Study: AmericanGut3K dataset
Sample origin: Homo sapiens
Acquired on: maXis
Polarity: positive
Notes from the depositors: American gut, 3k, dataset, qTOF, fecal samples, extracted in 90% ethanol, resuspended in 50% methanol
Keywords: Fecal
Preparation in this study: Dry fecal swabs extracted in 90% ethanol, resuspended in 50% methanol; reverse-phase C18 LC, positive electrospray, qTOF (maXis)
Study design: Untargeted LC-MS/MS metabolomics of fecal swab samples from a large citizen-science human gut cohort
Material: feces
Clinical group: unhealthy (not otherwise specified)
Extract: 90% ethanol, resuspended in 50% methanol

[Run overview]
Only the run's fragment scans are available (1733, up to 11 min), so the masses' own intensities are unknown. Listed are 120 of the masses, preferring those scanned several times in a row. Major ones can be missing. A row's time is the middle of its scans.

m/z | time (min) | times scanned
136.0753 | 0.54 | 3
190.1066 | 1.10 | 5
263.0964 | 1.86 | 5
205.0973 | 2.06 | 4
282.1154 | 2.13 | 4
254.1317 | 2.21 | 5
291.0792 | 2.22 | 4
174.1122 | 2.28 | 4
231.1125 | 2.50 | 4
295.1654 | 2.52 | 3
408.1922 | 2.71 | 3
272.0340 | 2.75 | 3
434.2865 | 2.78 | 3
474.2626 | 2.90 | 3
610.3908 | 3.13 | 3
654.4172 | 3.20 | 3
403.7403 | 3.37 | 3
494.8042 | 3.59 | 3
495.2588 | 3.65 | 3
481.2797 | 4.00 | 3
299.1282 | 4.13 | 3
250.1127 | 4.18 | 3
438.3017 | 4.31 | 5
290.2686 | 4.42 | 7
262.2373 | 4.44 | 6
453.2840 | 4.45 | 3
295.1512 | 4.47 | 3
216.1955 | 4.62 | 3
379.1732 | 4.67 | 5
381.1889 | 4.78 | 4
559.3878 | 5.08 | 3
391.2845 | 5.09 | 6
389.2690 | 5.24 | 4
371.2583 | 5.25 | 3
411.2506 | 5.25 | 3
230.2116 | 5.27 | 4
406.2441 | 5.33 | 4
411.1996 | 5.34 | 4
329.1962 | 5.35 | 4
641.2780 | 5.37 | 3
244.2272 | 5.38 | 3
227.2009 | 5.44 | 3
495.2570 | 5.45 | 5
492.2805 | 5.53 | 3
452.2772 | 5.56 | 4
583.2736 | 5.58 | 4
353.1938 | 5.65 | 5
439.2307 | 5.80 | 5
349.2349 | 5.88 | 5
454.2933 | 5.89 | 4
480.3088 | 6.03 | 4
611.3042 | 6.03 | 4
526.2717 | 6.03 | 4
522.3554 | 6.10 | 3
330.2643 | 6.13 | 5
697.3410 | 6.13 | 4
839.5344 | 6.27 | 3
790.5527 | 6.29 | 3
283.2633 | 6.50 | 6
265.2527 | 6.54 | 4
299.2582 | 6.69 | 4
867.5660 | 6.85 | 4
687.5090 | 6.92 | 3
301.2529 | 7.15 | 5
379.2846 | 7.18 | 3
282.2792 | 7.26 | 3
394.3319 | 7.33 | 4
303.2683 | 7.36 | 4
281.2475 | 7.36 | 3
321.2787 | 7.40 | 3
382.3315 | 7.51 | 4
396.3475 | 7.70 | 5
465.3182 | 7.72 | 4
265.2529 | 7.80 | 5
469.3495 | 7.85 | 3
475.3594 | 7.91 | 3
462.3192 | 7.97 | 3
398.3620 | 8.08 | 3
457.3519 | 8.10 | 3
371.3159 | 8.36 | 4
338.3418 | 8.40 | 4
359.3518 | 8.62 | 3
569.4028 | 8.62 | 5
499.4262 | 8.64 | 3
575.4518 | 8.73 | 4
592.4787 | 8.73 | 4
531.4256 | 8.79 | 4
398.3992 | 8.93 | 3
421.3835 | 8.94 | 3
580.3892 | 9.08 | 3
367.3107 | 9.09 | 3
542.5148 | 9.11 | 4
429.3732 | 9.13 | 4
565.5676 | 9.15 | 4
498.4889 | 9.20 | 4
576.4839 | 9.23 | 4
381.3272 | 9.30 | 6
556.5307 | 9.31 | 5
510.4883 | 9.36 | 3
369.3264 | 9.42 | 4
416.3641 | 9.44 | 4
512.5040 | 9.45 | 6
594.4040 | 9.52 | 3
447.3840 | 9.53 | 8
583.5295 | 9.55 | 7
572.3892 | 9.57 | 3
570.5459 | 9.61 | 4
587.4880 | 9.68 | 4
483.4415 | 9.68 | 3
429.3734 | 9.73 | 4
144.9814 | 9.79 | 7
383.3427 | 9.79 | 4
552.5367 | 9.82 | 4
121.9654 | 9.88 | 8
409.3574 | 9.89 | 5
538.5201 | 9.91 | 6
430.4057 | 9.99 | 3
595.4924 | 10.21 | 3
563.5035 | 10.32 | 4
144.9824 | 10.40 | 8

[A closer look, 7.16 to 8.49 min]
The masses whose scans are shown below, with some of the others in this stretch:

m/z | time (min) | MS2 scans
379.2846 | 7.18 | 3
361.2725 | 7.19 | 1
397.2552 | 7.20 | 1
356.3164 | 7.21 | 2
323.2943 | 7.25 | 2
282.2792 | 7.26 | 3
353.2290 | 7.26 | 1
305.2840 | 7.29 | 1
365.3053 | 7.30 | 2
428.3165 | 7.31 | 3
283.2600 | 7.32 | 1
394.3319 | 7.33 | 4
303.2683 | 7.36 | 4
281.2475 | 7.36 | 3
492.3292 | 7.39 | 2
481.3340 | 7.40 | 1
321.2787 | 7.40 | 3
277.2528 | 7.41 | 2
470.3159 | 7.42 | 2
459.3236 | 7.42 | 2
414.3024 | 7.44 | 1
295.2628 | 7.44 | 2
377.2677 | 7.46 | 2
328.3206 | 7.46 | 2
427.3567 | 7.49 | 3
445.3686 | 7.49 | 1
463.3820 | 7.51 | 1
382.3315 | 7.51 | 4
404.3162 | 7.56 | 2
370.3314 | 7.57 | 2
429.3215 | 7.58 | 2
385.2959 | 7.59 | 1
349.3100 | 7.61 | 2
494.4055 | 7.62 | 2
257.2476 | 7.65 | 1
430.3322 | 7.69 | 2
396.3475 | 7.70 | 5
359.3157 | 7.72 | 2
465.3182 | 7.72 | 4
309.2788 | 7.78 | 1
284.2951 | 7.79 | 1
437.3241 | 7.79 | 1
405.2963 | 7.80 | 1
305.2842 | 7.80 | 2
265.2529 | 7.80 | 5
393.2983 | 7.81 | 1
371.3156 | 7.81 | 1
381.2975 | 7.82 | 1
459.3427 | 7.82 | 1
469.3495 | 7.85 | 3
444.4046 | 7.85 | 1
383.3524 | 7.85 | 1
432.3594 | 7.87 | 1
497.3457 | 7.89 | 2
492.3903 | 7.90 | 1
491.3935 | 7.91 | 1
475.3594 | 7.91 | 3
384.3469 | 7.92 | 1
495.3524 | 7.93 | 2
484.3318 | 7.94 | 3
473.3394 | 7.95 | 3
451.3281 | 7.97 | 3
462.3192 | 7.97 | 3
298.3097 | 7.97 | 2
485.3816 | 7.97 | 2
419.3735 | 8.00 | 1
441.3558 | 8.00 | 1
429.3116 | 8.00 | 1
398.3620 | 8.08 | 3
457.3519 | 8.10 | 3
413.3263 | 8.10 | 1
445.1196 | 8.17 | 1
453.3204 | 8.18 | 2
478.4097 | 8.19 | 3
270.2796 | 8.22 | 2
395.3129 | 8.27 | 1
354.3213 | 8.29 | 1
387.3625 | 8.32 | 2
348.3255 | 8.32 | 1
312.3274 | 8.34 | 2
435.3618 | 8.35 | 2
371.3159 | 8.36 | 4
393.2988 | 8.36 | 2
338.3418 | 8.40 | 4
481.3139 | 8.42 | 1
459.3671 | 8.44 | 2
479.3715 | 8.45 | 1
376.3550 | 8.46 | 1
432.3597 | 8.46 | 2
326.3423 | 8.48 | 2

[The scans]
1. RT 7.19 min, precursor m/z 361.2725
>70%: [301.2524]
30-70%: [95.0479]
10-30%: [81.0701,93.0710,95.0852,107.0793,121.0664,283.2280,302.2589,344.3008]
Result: Ion formula C23H37O3+; adduct and structure open. A better scan would help confirm this.

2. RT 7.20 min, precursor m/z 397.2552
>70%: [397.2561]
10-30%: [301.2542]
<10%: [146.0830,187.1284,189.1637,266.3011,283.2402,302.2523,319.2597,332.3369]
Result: Tentative composition C20H38NaO6+. Another ion of the same compound would help confirm this.

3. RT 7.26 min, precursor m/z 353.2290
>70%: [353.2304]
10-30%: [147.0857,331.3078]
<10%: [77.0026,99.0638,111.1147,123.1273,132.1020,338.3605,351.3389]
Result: Small ions: 132.1020 C6H14NO2+.

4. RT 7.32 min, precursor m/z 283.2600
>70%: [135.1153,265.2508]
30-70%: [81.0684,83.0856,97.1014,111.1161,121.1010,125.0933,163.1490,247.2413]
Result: Small ions: 83.0856 C6H11+.

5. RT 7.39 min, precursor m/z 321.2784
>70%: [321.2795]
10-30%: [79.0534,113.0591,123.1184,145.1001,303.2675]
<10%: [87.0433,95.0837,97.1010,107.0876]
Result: Ion formula C21H37O2+; adduct and structure open.

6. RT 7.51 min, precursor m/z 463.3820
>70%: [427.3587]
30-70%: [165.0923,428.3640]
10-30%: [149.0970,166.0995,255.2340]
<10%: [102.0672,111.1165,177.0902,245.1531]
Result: Mass differences fit 2 H2O to 427.3587. Small ions: 111.1165 C8H15+.

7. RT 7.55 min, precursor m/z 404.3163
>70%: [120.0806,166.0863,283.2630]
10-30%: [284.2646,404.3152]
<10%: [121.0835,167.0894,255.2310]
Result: [M+H]+ of C25H41NO3; a weak lead is Phe-C16:0, CCCCCCCCCCCCCCCC(=O)NC(Cc1ccccc1)C(=O)O or something close to it. Estimated probability 0.62. Class: Carboxylic acids and derivatives.
Fragment ions: 120.0806: C8H10N+ | 166.0863: C9H12NO2+ | 283.2630: C18H35O2+ | 404.3152: precursor

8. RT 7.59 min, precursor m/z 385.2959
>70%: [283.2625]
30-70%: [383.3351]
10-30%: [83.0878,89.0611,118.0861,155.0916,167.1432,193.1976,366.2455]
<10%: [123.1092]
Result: Small ions: 118.0861 C5H12NO2+.

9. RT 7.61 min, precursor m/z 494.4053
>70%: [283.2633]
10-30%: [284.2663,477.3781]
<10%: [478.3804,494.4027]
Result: Ion formula C26H56NO7+; adduct and structure open. Some main peaks are unassigned, so the spectrum may be mixed.

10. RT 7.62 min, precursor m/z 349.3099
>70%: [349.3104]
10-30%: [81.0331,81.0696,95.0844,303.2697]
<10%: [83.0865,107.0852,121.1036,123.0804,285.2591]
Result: Ion formula C23H41O2+; adduct and structure open. A better scan would help confirm this.

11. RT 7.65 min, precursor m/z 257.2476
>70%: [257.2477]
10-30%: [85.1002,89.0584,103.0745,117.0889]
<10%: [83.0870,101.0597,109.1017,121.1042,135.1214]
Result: Ion formula C16H33O2+; adduct and structure open.

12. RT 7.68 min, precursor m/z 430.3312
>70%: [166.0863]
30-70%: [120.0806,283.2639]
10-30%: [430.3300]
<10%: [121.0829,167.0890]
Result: Ion formula C27H44NO3+; adduct and structure open. A better scan would help confirm this. Estimated probability 0.97.
Fragment ions: 120.0806: C8H10N+ | 166.0863: C9H12NO2+ | 430.3300: precursor

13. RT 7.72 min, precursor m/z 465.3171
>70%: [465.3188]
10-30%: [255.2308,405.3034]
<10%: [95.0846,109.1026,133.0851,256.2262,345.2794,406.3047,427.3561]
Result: Tentative composition C25H46NaO6+. A better scan would help confirm this.

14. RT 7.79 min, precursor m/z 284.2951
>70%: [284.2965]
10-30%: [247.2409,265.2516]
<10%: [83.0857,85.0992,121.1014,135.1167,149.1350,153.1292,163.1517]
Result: Small ions: 83.0857 C6H11+. Tentative formulas, best first: C18H38NO+, score 0.10.

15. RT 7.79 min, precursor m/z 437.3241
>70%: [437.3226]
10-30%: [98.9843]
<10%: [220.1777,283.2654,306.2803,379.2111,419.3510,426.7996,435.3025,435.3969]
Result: Tentative composition C24H46NaO5+. Another ion of the same compound would help confirm this. Estimated probability 0.70.

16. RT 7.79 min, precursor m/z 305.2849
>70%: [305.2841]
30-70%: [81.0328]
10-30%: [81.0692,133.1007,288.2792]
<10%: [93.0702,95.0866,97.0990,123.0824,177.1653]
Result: Ion formula C21H37O+; adduct and structure open. A better scan would help confirm this.

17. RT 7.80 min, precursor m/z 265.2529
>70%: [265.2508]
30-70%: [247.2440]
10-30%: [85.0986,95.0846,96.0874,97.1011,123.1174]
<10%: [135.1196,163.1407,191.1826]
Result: Ion formula C18H33O+; adduct and structure open.

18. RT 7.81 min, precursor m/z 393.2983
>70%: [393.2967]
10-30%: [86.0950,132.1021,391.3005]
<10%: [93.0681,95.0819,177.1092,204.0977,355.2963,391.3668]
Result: Small ions: 132.1021 C6H14NO2+.

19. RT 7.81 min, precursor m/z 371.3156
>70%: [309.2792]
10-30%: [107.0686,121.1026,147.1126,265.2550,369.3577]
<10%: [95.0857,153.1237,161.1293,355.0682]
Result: Tentative composition C22H43O4+.

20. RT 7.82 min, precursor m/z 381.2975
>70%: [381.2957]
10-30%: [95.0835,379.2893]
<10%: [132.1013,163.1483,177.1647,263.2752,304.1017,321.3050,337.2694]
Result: Tentative composition C21H42NaO4+. A better scan would help confirm this.

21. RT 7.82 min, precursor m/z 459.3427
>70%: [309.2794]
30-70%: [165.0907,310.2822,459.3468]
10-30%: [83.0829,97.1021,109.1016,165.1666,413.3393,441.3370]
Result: Small ions: 165.0907 C10H13O2+.

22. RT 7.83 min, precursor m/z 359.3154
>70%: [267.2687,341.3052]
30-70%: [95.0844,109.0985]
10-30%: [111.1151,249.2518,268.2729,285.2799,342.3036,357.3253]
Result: Ion formula C21H43O4+; adduct and structure open. A better scan would help confirm this.

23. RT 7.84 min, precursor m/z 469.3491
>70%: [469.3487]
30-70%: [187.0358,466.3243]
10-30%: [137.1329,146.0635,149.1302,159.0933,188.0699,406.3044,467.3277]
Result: Not annotated.

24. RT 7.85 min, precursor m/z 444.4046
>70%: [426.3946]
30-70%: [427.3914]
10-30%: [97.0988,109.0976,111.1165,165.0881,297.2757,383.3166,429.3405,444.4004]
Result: Ion formula C26H54NO4+; adduct and structure open. Some main peaks are unassigned, so the spectrum may be mixed.

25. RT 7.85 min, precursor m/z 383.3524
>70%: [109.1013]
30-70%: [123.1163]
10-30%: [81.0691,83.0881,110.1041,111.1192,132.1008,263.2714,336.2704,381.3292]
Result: Tentative composition C24H47O3+. Estimated probability 0.89.
Structure candidates for C24H46O3 [M+H]+, most likely first: CCC(CC(C)C1CCCCC1O)C1CCC(OC(C)OC(C)(C)C)CC1 (14%) | [(6S)-6-hydroxy-3-methylhenicos-3-enyl] acetate, CCCCCCCCCCCCCCCC(O)CC=C(C)CCOC(C)=O (4%) | something else (82%)
Fragment ions: 81.0691: C6H9+ | 109.1013: C8H13+ | 123.1163: C9H15+

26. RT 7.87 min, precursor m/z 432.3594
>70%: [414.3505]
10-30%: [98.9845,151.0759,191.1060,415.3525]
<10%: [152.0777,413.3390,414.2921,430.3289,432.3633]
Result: Tentative composition C26H46N3O2+. A better scan would help confirm this.

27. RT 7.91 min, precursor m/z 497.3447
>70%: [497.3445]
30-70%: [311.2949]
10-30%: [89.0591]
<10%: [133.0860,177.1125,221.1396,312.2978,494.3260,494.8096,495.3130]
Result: Tentative composition C26H50NaO7+.

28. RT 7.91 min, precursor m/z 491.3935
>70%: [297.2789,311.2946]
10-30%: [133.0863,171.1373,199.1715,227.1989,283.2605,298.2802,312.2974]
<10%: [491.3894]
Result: Likely formula C27H54O7 ([M+H]+, ion C27H55O7+). A better scan would help confirm this. Estimated probability 0.91.
Structure candidates for C27H54O7 [M+H]+, most likely first: CCCCCCCCCCCCCCCCC(=O)OCCOCCOCCOCCOCCO (in silico) (15%) | something else (85%)
Fragment ions: 171.1373: C10H19O2+ | 297.2789: C19H37O2+ | 311.2946: C20H39O2+ | 491.3894: precursor

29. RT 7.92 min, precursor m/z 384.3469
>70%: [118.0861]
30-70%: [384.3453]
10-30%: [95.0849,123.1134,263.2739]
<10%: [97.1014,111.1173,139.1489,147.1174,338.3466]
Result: Likely formula C23H45NO3 ([M+H]+, ion C23H46NO3+). Estimated probability 0.83. Class: Carboxylic acids and derivatives.
Structure candidates for C23H45NO3 [M+H]+, most likely first: 2-(octadecanoylamino)pentanoic acid, CCCCCCCCCCCCCCCCCC(=O)NC(CCC)C(=O)O (12%) | N-Stearoyl valine, CCCCCCCCCCCCCCCCCC(=O)NC(C(=O)O)C(C)C (7%) | something else (81%)
Fragment ions: 95.0849: C7H11+ | 97.1014: C7H13+ | 111.1173: C8H15+ | 118.0861: C5H12NO2+ | 147.1174: C11H15+ | 384.3453: precursor

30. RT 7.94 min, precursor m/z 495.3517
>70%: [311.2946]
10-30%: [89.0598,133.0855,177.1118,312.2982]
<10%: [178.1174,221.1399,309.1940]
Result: Small ions: 133.0855 C6H13O3+, 89.0598 C4H9O2+. Often a marker: 133.0855 (polyethylene glycol unit), 89.0598 (polyethylene glycol unit); isomers are possible. Tentative formulas, best first: C25H51O9+, score 0.23.

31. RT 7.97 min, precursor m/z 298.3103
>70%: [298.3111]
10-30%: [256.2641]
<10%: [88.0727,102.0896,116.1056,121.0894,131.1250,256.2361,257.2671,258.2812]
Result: Ion formula C19H40NO+; adduct and structure open.

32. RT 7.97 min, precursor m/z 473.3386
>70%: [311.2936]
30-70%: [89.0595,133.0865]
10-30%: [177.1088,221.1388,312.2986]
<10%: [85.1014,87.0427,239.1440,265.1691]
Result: Tentative composition C28H45N2O4+. A better scan would help confirm this. Estimated probability 0.81.
Fragment ions: 85.1014: C6H13+ | 311.2936: C20H39O2+

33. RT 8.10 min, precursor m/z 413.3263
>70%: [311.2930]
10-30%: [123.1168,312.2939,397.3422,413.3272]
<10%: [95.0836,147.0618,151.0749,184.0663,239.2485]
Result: Tentative composition C24H45O5+. Another ion of the same compound would help confirm this. Estimated probability 0.82.
Fragment ions: 123.1168: C9H15+ | 151.0749: C9H11O2+ | 311.2930: C20H39O2+ | 413.3272: precursor

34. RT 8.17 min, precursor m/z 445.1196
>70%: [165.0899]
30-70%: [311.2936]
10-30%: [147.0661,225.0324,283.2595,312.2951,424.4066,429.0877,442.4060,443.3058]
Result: Small ions: 147.0661 C7H7N4+.

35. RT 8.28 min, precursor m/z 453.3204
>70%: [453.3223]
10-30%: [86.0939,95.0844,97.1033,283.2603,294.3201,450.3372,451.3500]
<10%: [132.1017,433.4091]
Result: Small ions: 132.1017 C6H14NO2+.

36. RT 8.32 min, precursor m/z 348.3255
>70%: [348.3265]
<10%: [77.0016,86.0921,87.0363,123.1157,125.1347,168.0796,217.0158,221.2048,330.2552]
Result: Tentative composition C23H42NO+. A better scan would help confirm this.

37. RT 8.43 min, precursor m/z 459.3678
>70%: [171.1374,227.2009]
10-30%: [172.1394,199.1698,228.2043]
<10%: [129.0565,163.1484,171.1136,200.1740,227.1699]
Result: Tentative composition C26H51O6+. A better scan would help confirm this. Estimated probability 0.80.
Structure candidates for C26H50O6 [M+H]+, most likely first: 2-[2-(2-octanoyloxyethoxy)ethoxy]ethyl dodecanoate, CCCCCCCCCCCC(=O)OCCOCCOCCOC(=O)CCCCCCC (6%) | 2-[2-[2-(2-ethylhexanoyloxy)ethoxy]ethoxy]ethyl dodecanoate, CCCCCCCCCCCC(=O)OCCOCCOCCOC(=O)C(CC)CCCC (5%) | something else (89%)
Fragment ions: 163.1484: C12H19+ | 171.1374: C10H19O2+ | 227.2009: C14H27O2+

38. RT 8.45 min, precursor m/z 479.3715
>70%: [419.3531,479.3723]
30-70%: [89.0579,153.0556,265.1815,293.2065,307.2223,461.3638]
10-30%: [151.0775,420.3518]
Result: Unknown.

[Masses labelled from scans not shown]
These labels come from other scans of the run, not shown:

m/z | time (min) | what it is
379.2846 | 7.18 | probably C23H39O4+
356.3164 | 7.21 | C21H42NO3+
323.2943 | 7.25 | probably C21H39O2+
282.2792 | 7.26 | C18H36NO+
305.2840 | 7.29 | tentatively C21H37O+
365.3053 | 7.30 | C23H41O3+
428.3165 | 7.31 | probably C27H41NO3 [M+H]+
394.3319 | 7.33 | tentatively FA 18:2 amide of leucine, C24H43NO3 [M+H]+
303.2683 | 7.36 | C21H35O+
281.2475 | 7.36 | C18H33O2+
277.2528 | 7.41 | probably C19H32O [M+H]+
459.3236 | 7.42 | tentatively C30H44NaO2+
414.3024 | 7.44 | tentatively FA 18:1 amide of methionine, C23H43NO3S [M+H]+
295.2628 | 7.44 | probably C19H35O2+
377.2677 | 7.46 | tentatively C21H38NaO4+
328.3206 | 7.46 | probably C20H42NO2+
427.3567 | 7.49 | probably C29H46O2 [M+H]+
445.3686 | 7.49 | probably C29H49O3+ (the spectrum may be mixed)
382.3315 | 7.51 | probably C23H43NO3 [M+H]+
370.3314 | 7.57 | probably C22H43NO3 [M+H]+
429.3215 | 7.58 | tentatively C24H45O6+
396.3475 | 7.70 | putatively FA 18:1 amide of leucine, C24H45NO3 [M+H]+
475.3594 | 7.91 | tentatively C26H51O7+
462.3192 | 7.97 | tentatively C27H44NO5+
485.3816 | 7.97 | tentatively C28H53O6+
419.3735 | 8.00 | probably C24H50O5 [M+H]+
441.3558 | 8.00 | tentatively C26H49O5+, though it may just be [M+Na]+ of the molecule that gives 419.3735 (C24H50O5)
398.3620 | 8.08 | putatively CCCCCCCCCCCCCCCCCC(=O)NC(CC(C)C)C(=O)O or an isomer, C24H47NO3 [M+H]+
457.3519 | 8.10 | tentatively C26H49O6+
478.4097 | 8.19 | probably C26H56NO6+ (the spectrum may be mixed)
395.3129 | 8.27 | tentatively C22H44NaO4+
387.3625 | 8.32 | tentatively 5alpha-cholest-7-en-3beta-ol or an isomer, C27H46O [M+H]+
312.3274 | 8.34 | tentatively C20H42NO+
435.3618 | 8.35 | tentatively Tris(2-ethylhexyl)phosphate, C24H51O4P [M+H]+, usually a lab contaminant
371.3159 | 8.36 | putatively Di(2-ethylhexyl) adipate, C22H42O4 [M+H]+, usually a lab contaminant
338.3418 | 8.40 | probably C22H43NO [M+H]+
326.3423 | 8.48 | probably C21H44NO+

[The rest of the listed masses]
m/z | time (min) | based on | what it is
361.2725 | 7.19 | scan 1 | probably C23H37O3+
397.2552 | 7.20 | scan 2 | tentatively C20H38NaO6+
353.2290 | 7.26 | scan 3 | unassigned
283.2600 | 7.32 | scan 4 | unassigned
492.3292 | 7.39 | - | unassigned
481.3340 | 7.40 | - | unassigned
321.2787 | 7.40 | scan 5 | probably C21H37O2+
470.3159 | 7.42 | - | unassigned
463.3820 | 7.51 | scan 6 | unassigned
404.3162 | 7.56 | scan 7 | tentatively Phe-C16:0 or an isomer, C25H41NO3 [M+H]+
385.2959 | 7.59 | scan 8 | unassigned
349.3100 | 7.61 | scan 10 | probably C23H41O2+
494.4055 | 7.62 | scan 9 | probably C26H56NO7+ (the spectrum may be mixed)
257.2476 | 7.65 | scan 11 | probably C16H33O2+
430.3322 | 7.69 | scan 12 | probably C27H44NO3+
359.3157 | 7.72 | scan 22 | probably C21H43O4+
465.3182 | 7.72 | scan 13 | tentatively C25H46NaO6+
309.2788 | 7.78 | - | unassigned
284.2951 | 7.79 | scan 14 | unassigned
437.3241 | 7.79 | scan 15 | tentatively C24H46NaO5+
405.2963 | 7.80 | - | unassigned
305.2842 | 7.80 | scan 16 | probably C21H37O+
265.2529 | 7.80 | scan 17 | probably C18H33O+
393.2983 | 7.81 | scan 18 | unassigned
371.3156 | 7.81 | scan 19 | tentatively C22H43O4+
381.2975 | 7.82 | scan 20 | tentatively C21H42NaO4+
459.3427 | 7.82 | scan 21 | unassigned
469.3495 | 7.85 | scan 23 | unassigned
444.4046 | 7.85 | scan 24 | probably C26H54NO4+ (the spectrum may be mixed)
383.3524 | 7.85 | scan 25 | tentatively C24H47O3+
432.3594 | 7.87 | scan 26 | tentatively C26H46N3O2+
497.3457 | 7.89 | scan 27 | tentatively C26H50NaO7+
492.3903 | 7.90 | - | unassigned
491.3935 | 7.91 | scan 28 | probably C27H54O7 [M+H]+
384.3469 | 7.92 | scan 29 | probably C23H45NO3 [M+H]+
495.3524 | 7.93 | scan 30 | unassigned
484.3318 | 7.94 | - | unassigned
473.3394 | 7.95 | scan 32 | tentatively C28H45N2O4+
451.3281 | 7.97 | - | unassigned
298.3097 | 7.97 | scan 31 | probably C19H40NO+
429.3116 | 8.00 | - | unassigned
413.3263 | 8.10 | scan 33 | tentatively C24H45O5+
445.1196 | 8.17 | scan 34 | unassigned
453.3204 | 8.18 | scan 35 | unassigned
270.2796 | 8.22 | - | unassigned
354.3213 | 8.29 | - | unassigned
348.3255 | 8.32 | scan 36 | tentatively C23H42NO+
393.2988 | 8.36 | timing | probably [M+Na]+ of the molecule that gives 371.3159 (putatively Di(2-ethylhexyl) adipate), usually a lab contaminant
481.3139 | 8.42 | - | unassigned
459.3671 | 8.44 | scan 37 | tentatively C26H51O6+
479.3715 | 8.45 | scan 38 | unassigned
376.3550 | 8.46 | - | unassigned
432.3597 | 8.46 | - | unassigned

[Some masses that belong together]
- At 8.36 min, 2 masses probably come from one molecule, putatively Di(2-ethylhexyl) adipate (C22H42O4), usually a lab contaminant: 371.3159 [M+H]+ and 393.2988 [M+Na]+.